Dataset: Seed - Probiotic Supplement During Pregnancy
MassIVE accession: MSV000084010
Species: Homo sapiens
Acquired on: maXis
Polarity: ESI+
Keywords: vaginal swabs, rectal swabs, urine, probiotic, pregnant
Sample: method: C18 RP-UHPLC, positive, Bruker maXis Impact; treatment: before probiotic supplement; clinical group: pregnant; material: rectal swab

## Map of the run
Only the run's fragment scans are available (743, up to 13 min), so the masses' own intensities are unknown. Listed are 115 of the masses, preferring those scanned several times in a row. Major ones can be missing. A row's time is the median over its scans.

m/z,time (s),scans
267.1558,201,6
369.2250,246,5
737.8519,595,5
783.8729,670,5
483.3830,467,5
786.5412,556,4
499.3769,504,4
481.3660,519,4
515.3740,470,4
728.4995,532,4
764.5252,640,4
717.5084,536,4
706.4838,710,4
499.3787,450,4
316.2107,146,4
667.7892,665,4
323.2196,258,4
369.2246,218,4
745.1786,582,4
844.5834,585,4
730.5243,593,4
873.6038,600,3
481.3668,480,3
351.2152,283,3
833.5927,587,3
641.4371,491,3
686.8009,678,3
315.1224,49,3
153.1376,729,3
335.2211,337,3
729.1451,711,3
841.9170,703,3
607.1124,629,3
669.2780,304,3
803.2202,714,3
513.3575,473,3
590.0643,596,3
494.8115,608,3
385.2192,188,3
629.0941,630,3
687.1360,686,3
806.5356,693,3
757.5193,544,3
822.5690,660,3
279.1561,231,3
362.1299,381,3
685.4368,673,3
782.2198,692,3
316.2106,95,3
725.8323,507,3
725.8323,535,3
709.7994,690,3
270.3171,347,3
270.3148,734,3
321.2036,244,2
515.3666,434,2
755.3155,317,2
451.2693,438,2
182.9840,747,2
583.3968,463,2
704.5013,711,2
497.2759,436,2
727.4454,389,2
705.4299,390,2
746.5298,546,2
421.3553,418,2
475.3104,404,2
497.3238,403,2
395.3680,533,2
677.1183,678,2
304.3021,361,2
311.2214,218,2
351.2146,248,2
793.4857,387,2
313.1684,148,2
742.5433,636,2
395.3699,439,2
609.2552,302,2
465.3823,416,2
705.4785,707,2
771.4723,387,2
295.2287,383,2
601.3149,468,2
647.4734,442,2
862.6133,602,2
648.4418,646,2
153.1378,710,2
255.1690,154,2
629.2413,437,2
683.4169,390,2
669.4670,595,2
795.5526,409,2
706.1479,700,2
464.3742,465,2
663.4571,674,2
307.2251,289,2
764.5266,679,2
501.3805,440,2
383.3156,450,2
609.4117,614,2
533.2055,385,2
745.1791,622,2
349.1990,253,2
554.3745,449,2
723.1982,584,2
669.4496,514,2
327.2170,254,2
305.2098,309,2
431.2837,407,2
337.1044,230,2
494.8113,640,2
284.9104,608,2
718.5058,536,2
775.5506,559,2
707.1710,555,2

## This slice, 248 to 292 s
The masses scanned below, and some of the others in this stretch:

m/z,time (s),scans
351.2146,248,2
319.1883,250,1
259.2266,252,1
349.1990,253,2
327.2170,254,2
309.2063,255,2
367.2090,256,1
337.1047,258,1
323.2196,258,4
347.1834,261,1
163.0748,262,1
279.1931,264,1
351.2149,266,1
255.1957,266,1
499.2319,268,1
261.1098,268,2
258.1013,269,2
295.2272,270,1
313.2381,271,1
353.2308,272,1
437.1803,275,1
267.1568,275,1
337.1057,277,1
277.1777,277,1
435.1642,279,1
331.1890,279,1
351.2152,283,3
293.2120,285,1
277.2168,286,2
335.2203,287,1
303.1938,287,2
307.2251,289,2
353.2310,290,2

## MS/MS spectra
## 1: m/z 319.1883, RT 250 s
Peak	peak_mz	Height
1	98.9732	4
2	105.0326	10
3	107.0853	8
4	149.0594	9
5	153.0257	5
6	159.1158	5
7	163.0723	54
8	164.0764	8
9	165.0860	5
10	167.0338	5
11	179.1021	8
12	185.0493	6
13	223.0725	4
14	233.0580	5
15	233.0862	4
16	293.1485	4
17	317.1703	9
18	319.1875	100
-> Tentative composition C17H28NaO4+. This ion alone may not settle the call. Estimated probability 0.84.
Peaks:
m/z 105.0326 C7H5O+
m/z 107.0853 C8H11+
m/z 149.0594 C9H9O2+
m/z 159.1158 C12H15+
m/z 163.0723 C8H12NaO2+ loss of C9H16O2
m/z 165.0860 C8H14NaO2+ loss of C9H14O2
m/z 179.1021 C9H16NaO2+ loss of C8H12O2
m/z 319.1875 C17H28NaO4+ precursor

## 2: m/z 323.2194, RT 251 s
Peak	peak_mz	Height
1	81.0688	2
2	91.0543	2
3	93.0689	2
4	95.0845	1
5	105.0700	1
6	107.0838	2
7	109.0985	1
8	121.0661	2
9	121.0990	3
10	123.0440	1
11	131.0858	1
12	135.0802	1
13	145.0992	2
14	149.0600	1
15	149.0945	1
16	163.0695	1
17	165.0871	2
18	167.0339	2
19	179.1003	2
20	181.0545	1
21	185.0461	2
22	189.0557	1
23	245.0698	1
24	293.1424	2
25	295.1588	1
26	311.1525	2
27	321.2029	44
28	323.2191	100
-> Candidate ion formulas, none certain: C14H31N2O6+ 0.10. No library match.

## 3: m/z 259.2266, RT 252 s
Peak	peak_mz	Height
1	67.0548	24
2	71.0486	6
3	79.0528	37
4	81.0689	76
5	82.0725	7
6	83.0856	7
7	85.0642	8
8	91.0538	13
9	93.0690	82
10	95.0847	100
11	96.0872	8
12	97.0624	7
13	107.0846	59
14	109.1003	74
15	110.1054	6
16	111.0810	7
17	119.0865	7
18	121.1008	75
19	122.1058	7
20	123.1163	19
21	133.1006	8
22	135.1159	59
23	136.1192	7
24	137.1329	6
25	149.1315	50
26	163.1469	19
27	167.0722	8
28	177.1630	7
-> C15H31O3+; most likely C15H30O3 as [M+H]+. No structure assigned. Estimated probability 0.83.
Peaks:
m/z 67.0548 C5H7+
m/z 71.0486 C4H7O+ loss of C11H24O2
m/z 79.0528 C6H7+
m/z 81.0689 C6H9+
m/z 83.0856 C6H11+ loss of C9H20O3
m/z 85.0642 C5H9O+ loss of C10H22O2
m/z 91.0538 C7H7+
m/z 93.0690 C7H9+
m/z 95.0847 C7H11+
m/z 97.0624 C6H9O+
m/z 107.0846 C8H11+
m/z 109.1003 C8H13+
m/z 111.0810 C7H11O+
m/z 119.0865 C9H11+
m/z 121.1008 C9H13+
m/z 123.1163 C9H15+
m/z 133.1006 C10H13+
m/z 135.1159 C10H15+
m/z 137.1329 C10H17+
m/z 163.1469 C12H19+
m/z 177.1630 C13H21+

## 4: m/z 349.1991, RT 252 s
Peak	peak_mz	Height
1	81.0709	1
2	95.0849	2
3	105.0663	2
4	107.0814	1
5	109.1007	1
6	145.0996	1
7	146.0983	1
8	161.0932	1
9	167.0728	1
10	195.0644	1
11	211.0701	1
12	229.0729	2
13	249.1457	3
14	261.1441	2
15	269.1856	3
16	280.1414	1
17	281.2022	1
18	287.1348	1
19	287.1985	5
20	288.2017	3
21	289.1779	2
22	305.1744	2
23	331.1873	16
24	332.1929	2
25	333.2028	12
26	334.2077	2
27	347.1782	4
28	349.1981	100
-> C18H30NaO5+; most likely C18H30O5 as [M+Na]+. No structure assigned. This ion alone may not settle the call. Estimated probability 0.77.
Peaks:
m/z 81.0709 C6H9+
m/z 95.0849 C7H11+
m/z 109.1007 C8H13+
m/z 195.0644 C10H11O4+
m/z 269.1856 C17H26NaO+ loss of CH4O4
m/z 287.1985 C17H28NaO2+ loss of CH2O3
m/z 331.1873 C18H28NaO4+ loss of H2O
m/z 349.1981 C18H30NaO5+ precursor

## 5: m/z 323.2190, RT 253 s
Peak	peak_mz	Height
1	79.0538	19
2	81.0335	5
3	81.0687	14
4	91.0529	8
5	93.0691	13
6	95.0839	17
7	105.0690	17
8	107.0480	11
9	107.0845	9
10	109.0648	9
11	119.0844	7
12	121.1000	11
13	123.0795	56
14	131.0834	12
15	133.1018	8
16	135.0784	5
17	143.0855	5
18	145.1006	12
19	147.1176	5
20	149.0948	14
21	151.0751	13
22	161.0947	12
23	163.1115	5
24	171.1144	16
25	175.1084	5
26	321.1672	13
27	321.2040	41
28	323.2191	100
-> Candidate ion formulas, none certain: C19H31O4+ 0.23. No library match.

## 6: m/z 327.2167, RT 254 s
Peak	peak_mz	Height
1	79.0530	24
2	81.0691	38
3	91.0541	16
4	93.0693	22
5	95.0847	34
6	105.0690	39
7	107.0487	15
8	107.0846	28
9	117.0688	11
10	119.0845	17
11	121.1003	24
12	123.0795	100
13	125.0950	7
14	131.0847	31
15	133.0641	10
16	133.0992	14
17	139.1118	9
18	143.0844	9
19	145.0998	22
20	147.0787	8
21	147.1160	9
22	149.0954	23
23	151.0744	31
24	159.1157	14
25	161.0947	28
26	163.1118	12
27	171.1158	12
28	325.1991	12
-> Comes out with scan 4, and together they fit one molecule, C18H30O5, as [M+Na]+ there and [M+H]+ here. That would make the ion C18H31O5+.
Peaks:
m/z 79.0530 C6H7+
m/z 81.0691 C6H9+
m/z 91.0541 C7H7+
m/z 93.0693 C7H9+
m/z 95.0847 C7H11+
m/z 105.0690 C8H9+
m/z 107.0487 C7H7O+
m/z 107.0846 C8H11+
m/z 117.0688 C9H9+
m/z 119.0845 C9H11+
m/z 121.1003 C9H13+
m/z 123.0795 C8H11O+
m/z 125.0950 C8H13O+
m/z 131.0847 C10H11+
m/z 133.0641 C9H9O+
m/z 133.0992 C10H13+ loss of C8H18O5
m/z 139.1118 C9H15O+ loss of C9H16O4
m/z 143.0844 C11H11+
m/z 145.0998 C11H13+
m/z 147.0787 C10H11O+
m/z 147.1160 C11H15+ loss of C7H16O5
m/z 149.0954 C10H13O+ loss of C8H18O4
m/z 151.0744 C9H11O2+ loss of C9H20O3
m/z 159.1157 C12H15+
m/z 161.0947 C11H13O+
m/z 163.1118 C11H15O+ loss of C7H16O4
m/z 171.1158 C13H15+

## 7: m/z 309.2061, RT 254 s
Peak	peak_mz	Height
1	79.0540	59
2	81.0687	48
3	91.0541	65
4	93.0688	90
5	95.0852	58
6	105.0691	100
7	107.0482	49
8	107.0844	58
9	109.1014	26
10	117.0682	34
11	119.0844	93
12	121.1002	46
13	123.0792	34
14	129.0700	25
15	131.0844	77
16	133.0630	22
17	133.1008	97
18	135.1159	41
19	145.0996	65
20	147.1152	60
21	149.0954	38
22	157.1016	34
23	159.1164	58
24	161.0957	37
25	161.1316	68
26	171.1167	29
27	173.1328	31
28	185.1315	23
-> The ion is C18H29O4+. Estimated probability 1.00.
Peaks:
m/z 79.0540 C6H7+
m/z 81.0687 C6H9+
m/z 91.0541 C7H7+
m/z 93.0688 C7H9+
m/z 95.0852 C7H11+
m/z 105.0691 C8H9+
m/z 107.0482 C7H7O+
m/z 107.0844 C8H11+
m/z 109.1014 C8H13+
m/z 117.0682 C9H9+ loss of C9H20O4
m/z 119.0844 C9H11+ loss of C9H18O4
m/z 121.1002 C9H13+ loss of C9H16O4
m/z 123.0792 C8H11O+ loss of C10H18O3
m/z 129.0700 C10H9+
m/z 131.0844 C10H11+ loss of C8H18O4
m/z 133.0630 C9H9O+ loss of C9H20O3
m/z 133.1008 C10H13+ loss of C8H16O4
m/z 135.1159 C10H15+ loss of C8H14O4
m/z 145.0996 C11H13+ loss of C7H16O4
m/z 147.1152 C11H15+ loss of C7H14O4
m/z 149.0954 C10H13O+ loss of C8H16O3
m/z 157.1016 C12H13+
m/z 159.1164 C12H15+ loss of C6H14O4
m/z 161.0957 C11H13O+ loss of C7H16O3
m/z 161.1316 C12H17+ loss of C6H12O4
m/z 173.1328 C13H17+ loss of C5H12O4

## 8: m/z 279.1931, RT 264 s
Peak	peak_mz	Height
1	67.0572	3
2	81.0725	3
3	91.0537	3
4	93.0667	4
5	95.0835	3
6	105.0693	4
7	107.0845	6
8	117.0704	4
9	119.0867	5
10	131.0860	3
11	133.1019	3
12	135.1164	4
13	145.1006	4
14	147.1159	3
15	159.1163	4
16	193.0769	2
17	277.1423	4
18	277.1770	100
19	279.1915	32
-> Candidate ion formulas, none certain: C17H27O3+ 0.18. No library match.

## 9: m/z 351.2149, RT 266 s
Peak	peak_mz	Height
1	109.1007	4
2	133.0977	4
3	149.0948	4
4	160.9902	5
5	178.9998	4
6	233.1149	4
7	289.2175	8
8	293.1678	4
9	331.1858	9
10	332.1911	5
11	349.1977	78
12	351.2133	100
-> Tentative composition C18H32NaO5+. A better scan would help confirm this.

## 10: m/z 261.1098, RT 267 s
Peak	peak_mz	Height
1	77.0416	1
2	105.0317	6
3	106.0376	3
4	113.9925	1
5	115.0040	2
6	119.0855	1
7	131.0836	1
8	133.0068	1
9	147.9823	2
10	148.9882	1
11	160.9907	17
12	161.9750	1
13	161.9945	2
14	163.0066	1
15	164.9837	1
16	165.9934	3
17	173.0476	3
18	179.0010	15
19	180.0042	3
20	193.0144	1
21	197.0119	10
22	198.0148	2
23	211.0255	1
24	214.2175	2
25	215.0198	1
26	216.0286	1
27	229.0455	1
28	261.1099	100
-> Probably not a sample metabolite as such: calcium adduct ion, CaC10H23NO2S+. Estimated probability 0.59.

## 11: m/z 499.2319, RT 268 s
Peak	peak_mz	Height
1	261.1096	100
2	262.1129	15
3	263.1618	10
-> The ion is C26H36NaO8+. Estimated probability 0.94.

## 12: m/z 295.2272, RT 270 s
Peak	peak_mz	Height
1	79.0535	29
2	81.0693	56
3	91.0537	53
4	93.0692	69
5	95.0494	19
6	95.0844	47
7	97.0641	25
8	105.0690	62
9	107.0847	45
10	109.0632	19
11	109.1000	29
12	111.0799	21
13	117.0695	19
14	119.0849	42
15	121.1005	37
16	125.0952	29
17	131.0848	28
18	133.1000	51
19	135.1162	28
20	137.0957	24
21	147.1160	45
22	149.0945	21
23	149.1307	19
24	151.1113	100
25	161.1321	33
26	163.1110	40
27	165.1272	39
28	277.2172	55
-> C18H31O3+; most likely C18H30O3 as [M+H]+. No structure assigned. Estimated probability 0.94.
Peaks:
m/z 79.0535 C6H7+
m/z 81.0693 C6H9+
m/z 91.0537 C7H7+
m/z 93.0692 C7H9+
m/z 95.0494 C6H7O+
m/z 95.0844 C7H11+
m/z 97.0641 C6H9O+ loss of C12H22O2
m/z 105.0690 C8H9+ loss of C10H22O3
m/z 107.0847 C8H11+ loss of C10H20O3
m/z 109.0632 C7H9O+ loss of C11H22O2
m/z 109.1000 C8H13+ loss of C10H18O3
m/z 111.0799 C7H11O+ loss of C11H20O2
m/z 117.0695 C9H9+
m/z 119.0849 C9H11+ loss of C9H20O3
m/z 121.1005 C9H13+ loss of C9H18O3
m/z 125.0952 C8H13O+ loss of C10H18O2
m/z 131.0848 C10H11+
m/z 133.1000 C10H13+ loss of C8H18O3
m/z 135.1162 C10H15+ loss of C8H16O3
m/z 137.0957 C9H13O+ loss of C9H18O2
m/z 147.1160 C11H15+ loss of C7H16O3
m/z 149.0945 C10H13O+ loss of C8H18O2
m/z 149.1307 C11H17+ loss of C7H14O3
m/z 151.1113 C10H15O+ loss of C8H16O2
m/z 161.1321 C12H17+ loss of C6H14O3
m/z 163.1110 C11H15O+ loss of C7H16O2
m/z 165.1272 C11H17O+ loss of C7H14O2
m/z 277.2172 C18H29O2+ loss of H2O

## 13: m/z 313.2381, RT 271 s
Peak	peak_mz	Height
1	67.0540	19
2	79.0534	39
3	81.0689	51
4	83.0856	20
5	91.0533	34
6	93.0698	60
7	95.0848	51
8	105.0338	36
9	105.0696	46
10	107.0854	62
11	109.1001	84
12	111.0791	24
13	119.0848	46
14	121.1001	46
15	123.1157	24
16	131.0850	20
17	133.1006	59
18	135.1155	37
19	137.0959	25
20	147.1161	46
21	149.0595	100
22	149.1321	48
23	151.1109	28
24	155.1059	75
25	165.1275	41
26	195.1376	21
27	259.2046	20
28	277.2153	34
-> Tentative composition C18H33O4+. Estimated probability 0.88.
Peaks:
m/z 67.0540 C5H7+
m/z 79.0534 C6H7+
m/z 81.0689 C6H9+
m/z 83.0856 C6H11+
m/z 91.0533 C7H7+
m/z 93.0698 C7H9+
m/z 95.0848 C7H11+
m/z 105.0338 C7H5O+
m/z 105.0696 C8H9+
m/z 107.0854 C8H11+
m/z 109.1001 C8H13+
m/z 111.0791 C7H11O+
m/z 119.0848 C9H11+
m/z 121.1001 C9H13+ loss of C9H20O4
m/z 123.1157 C9H15+ loss of C9H18O4
m/z 131.0850 C10H11+
m/z 133.1006 C10H13+
m/z 135.1155 C10H15+ loss of C8H18O4
m/z 137.0959 C9H13O+ loss of C9H20O3
m/z 147.1161 C11H15+
m/z 149.0595 C9H9O2+
m/z 149.1321 C11H17+ loss of C7H16O4
m/z 151.1109 C10H15O+ loss of C8H18O3
m/z 155.1059 C9H15O2+ loss of C9H18O2
m/z 165.1275 C11H17O+ loss of C7H16O3
m/z 195.1376 C12H19O2+ loss of C6H14O2
m/z 259.2046 C18H27O+ loss of 3 H2O
m/z 277.2153 C18H29O2+ loss of 2 H2O

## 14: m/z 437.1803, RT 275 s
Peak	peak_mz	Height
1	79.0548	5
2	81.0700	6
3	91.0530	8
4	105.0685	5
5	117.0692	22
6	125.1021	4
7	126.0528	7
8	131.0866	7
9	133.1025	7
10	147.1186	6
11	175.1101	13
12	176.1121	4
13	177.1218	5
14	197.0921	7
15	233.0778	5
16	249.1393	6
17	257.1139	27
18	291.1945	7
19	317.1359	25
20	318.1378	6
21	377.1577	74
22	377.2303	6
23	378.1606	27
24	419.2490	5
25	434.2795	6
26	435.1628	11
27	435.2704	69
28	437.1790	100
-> C20H30NaO9+; most likely C20H30O9 as [M+Na]+. No structure assigned. Estimated probability 0.93.
Peaks:
m/z 79.0548 C6H7+
m/z 81.0700 C6H9+
m/z 117.0692 C9H9+
m/z 131.0866 C10H11+
m/z 177.1218 C10H18NaO+
m/z 197.0921 C12H14NaO+
m/z 257.1139 C14H18NaO3+ loss of C6H12O6
m/z 437.1790 C20H30NaO9+ precursor

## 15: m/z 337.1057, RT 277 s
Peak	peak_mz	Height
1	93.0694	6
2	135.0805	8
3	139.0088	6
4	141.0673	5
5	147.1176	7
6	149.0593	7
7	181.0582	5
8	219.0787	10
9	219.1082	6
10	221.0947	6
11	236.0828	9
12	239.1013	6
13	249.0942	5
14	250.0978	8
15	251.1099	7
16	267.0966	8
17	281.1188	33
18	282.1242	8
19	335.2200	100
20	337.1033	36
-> The ion is C18H18NaO5+. This ion alone may not settle the call.

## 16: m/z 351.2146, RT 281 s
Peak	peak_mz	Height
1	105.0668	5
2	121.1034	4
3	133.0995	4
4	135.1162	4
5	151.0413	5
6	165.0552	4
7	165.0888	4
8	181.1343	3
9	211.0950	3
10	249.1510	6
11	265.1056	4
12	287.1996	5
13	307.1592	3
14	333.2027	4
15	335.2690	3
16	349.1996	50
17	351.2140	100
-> Tentative composition C18H32NaO5+. A better scan would help confirm this.

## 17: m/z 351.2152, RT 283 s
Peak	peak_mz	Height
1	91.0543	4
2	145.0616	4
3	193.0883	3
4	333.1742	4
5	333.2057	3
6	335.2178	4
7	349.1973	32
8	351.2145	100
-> Tentative composition C18H32NaO5+. A better scan would help confirm this.

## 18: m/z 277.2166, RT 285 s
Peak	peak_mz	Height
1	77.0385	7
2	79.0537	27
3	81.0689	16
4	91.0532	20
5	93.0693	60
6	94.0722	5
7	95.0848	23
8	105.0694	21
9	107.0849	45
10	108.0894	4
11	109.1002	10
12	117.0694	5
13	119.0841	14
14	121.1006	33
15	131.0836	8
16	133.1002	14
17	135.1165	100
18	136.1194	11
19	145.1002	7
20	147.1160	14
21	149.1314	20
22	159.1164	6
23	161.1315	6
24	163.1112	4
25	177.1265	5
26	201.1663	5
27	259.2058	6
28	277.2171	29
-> The ion is C18H29O2+. Estimated probability 1.00.
Peaks:
m/z 77.0385 C6H5+
m/z 79.0537 C6H7+ loss of C12H22O2
m/z 81.0689 C6H9+ loss of C12H20O2
m/z 91.0532 C7H7+ loss of C11H22O2
m/z 93.0693 C7H9+ loss of C11H20O2
m/z 95.0848 C7H11+ loss of C11H18O2
m/z 105.0694 C8H9+ loss of C10H20O2
m/z 107.0849 C8H11+ loss of C10H18O2
m/z 109.1002 C8H13+ loss of C10H16O2
m/z 117.0694 C9H9+ loss of C9H20O2
m/z 119.0841 C9H11+ loss of C9H18O2
m/z 121.1006 C9H13+ loss of C9H16O2
m/z 131.0836 C10H11+ loss of C8H18O2
m/z 133.1002 C10H13+ loss of C8H16O2
m/z 135.1165 C10H15+ loss of C8H14O2
m/z 145.1002 C11H13+ loss of C7H16O2
m/z 147.1160 C11H15+ loss of C7H14O2
m/z 149.1314 C11H17+ loss of C7H12O2
m/z 159.1164 C12H15+ loss of C6H14O2
m/z 161.1315 C12H17+ loss of C6H12O2
m/z 163.1112 C11H15O+ loss of C7H14O
m/z 177.1265 C12H17O+ loss of C6H12O
m/z 259.2058 C18H27O+ loss of H2O
m/z 277.2171 C18H29O2+ precursor

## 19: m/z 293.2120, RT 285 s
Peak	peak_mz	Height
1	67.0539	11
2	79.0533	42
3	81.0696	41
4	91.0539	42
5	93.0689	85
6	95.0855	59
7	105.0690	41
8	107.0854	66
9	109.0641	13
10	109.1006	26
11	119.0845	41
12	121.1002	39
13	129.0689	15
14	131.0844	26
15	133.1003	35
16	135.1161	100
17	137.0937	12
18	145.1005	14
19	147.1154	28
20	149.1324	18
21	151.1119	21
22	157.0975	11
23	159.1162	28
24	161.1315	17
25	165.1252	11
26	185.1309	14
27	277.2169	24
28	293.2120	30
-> The ion is C18H29O3+. Estimated probability 1.00. Likely class: Fatty Acyls.
Peaks:
m/z 67.0539 C5H7+
m/z 79.0533 C6H7+
m/z 81.0696 C6H9+
m/z 91.0539 C7H7+
m/z 93.0689 C7H9+
m/z 95.0855 C7H11+ loss of C11H18O3
m/z 105.0690 C8H9+ loss of C10H20O3
m/z 107.0854 C8H11+ loss of C10H18O3
m/z 109.0641 C7H9O+ loss of C11H20O2
m/z 109.1006 C8H13+ loss of C10H16O3
m/z 119.0845 C9H11+ loss of C9H18O3
m/z 121.1002 C9H13+ loss of C9H16O3
m/z 129.0689 C10H9+
m/z 131.0844 C10H11+ loss of C8H18O3
m/z 133.1003 C10H13+ loss of C8H16O3
m/z 135.1161 C10H15+ loss of C8H14O3
m/z 137.0937 C9H13O+ loss of C9H16O2
m/z 145.1005 C11H13+ loss of C7H16O3
m/z 147.1154 C11H15+ loss of C7H14O3
m/z 149.1324 C11H17+ loss of C7H12O3
m/z 151.1119 C10H15O+ loss of C8H14O2
m/z 159.1162 C12H15+ loss of C6H14O3
m/z 161.1315 C12H17+ loss of C6H12O3
m/z 165.1252 C11H17O+ loss of C7H12O2
m/z 293.2120 C18H29O3+ precursor

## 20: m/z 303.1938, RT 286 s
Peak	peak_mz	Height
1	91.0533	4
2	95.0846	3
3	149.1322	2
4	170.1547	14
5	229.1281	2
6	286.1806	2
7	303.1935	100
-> By mass alone: 170.1547 C10H20NO+, 149.1322 C11H17+. Candidate ion formulas, none certain: C14H27N2O5+ 0.12. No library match.

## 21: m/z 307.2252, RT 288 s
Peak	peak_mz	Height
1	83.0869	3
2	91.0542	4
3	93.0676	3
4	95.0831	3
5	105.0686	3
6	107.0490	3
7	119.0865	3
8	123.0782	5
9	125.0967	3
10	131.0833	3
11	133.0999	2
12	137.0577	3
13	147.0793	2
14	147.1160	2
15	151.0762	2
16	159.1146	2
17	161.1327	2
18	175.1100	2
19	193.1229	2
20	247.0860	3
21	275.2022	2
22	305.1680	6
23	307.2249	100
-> Tentative composition C19H31O3+. The call may need more than this one scan. Estimated probability 0.56.
Peaks:
m/z 91.0542 C7H7+
m/z 93.0676 C7H9+
m/z 95.0831 C7H11+
m/z 105.0686 C8H9+
m/z 107.0490 C7H7O+
m/z 119.0865 C9H11+ loss of C10H20O3
m/z 123.0782 C8H11O+ loss of C11H20O2
m/z 125.0967 C8H13O+ loss of C11H18O2
m/z 131.0833 C10H11+ loss of C9H20O3
m/z 133.0999 C10H13+ loss of C9H18O3
m/z 137.0577 C8H9O2+ loss of C11H22O
m/z 147.0793 C10H11O+ loss of C9H20O2
m/z 147.1160 C11H15+ loss of C8H16O3
m/z 151.0762 C9H11O2+ loss of C10H20O
m/z 159.1146 C12H15+ loss of C7H16O3
m/z 161.1327 C12H17+ loss of C7H14O3
m/z 175.1100 C12H15O+ loss of C7H16O2
m/z 193.1229 C12H17O2+ loss of C7H14O
m/z 307.2249 C19H31O3+ precursor

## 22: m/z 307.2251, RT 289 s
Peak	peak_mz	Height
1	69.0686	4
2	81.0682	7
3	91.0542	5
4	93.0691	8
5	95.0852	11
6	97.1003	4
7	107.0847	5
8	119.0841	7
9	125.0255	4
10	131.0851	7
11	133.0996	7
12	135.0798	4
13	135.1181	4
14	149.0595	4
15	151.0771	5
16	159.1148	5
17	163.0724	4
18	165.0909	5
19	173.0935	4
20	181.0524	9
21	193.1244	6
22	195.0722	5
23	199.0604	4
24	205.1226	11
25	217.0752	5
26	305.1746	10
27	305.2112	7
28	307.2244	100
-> Tentative composition C19H31O3+. Estimated probability 0.66.
Possible structures for C19H30O3 [M+H]+ (probability):
Oxandrolone, CC12COC(=O)CC1CCC1C2CCC2(C)C1CCC2(C)O 26%
CC12CC(O)C3C(CCC4CC(O)CCC43C)C1CCC2=O 4%
none of these 70%
Peaks:
m/z 69.0686 C5H9+
m/z 81.0682 C6H9+
m/z 91.0542 C7H7+
m/z 93.0691 C7H9+
m/z 95.0852 C7H11+
m/z 97.1003 C7H13+
m/z 107.0847 C8H11+
m/z 119.0841 C9H11+ loss of C10H20O3
m/z 131.0851 C10H11+ loss of C9H20O3
m/z 133.0996 C10H13+ loss of C9H18O3
m/z 135.0798 C9H11O+ loss of C10H20O2
m/z 149.0595 C9H9O2+ loss of C10H22O
m/z 159.1148 C12H15+ loss of C7H16O3
m/z 163.0724 C10H11O2+ loss of C9H20O
m/z 165.0909 C10H13O2+ loss of C9H18O
m/z 205.1226 C13H17O2+ loss of C6H14O
m/z 307.2244 C19H31O3+ precursor

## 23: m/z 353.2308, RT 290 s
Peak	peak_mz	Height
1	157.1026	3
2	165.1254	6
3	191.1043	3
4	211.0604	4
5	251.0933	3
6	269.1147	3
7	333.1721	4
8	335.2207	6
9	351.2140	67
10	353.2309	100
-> Tentative composition C18H34NaO5+. A better scan would help confirm this.

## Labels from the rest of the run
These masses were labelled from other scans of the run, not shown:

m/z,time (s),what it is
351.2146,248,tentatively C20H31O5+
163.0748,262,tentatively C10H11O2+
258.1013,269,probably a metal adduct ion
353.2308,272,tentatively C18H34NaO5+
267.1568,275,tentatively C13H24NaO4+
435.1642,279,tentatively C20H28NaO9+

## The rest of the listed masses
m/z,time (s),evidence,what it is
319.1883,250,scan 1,tentatively C17H28NaO4+
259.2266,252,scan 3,probably C15H30O3 [M+H]+
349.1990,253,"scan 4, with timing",probably [M+Na]+ of the molecule that gives 327.2170 (C18H30O5)
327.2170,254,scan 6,probably C18H30O5 [M+H]+
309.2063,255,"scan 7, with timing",probably [M+H-H2O]+ of the molecule that gives 327.2170 (C18H30O5)
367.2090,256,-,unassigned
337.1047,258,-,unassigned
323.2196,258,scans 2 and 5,unassigned
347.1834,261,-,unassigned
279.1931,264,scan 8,unassigned
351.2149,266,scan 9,tentatively C18H32NaO5+
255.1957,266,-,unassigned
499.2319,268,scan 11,C26H36NaO8+
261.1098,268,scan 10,probably a calcium adduct ion
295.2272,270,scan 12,probably C18H30O3 [M+H]+
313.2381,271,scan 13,tentatively C18H33O4+
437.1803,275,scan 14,probably C20H30O9 [M+Na]+
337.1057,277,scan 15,probably C18H18NaO5+
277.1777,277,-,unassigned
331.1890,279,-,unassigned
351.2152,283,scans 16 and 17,tentatively C18H32NaO5+
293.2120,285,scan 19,C18H29O3+
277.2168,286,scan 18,C18H29O2+
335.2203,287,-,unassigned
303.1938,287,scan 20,unassigned
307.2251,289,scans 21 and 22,tentatively C19H31O3+
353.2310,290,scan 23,tentatively C18H34NaO5+

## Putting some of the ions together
- At 254 s, 3 masses probably come from one molecule, C18H30O5: 327.2170 [M+H]+, 349.1990 [M+Na]+ and 309.2063 [M+H-H2O]+.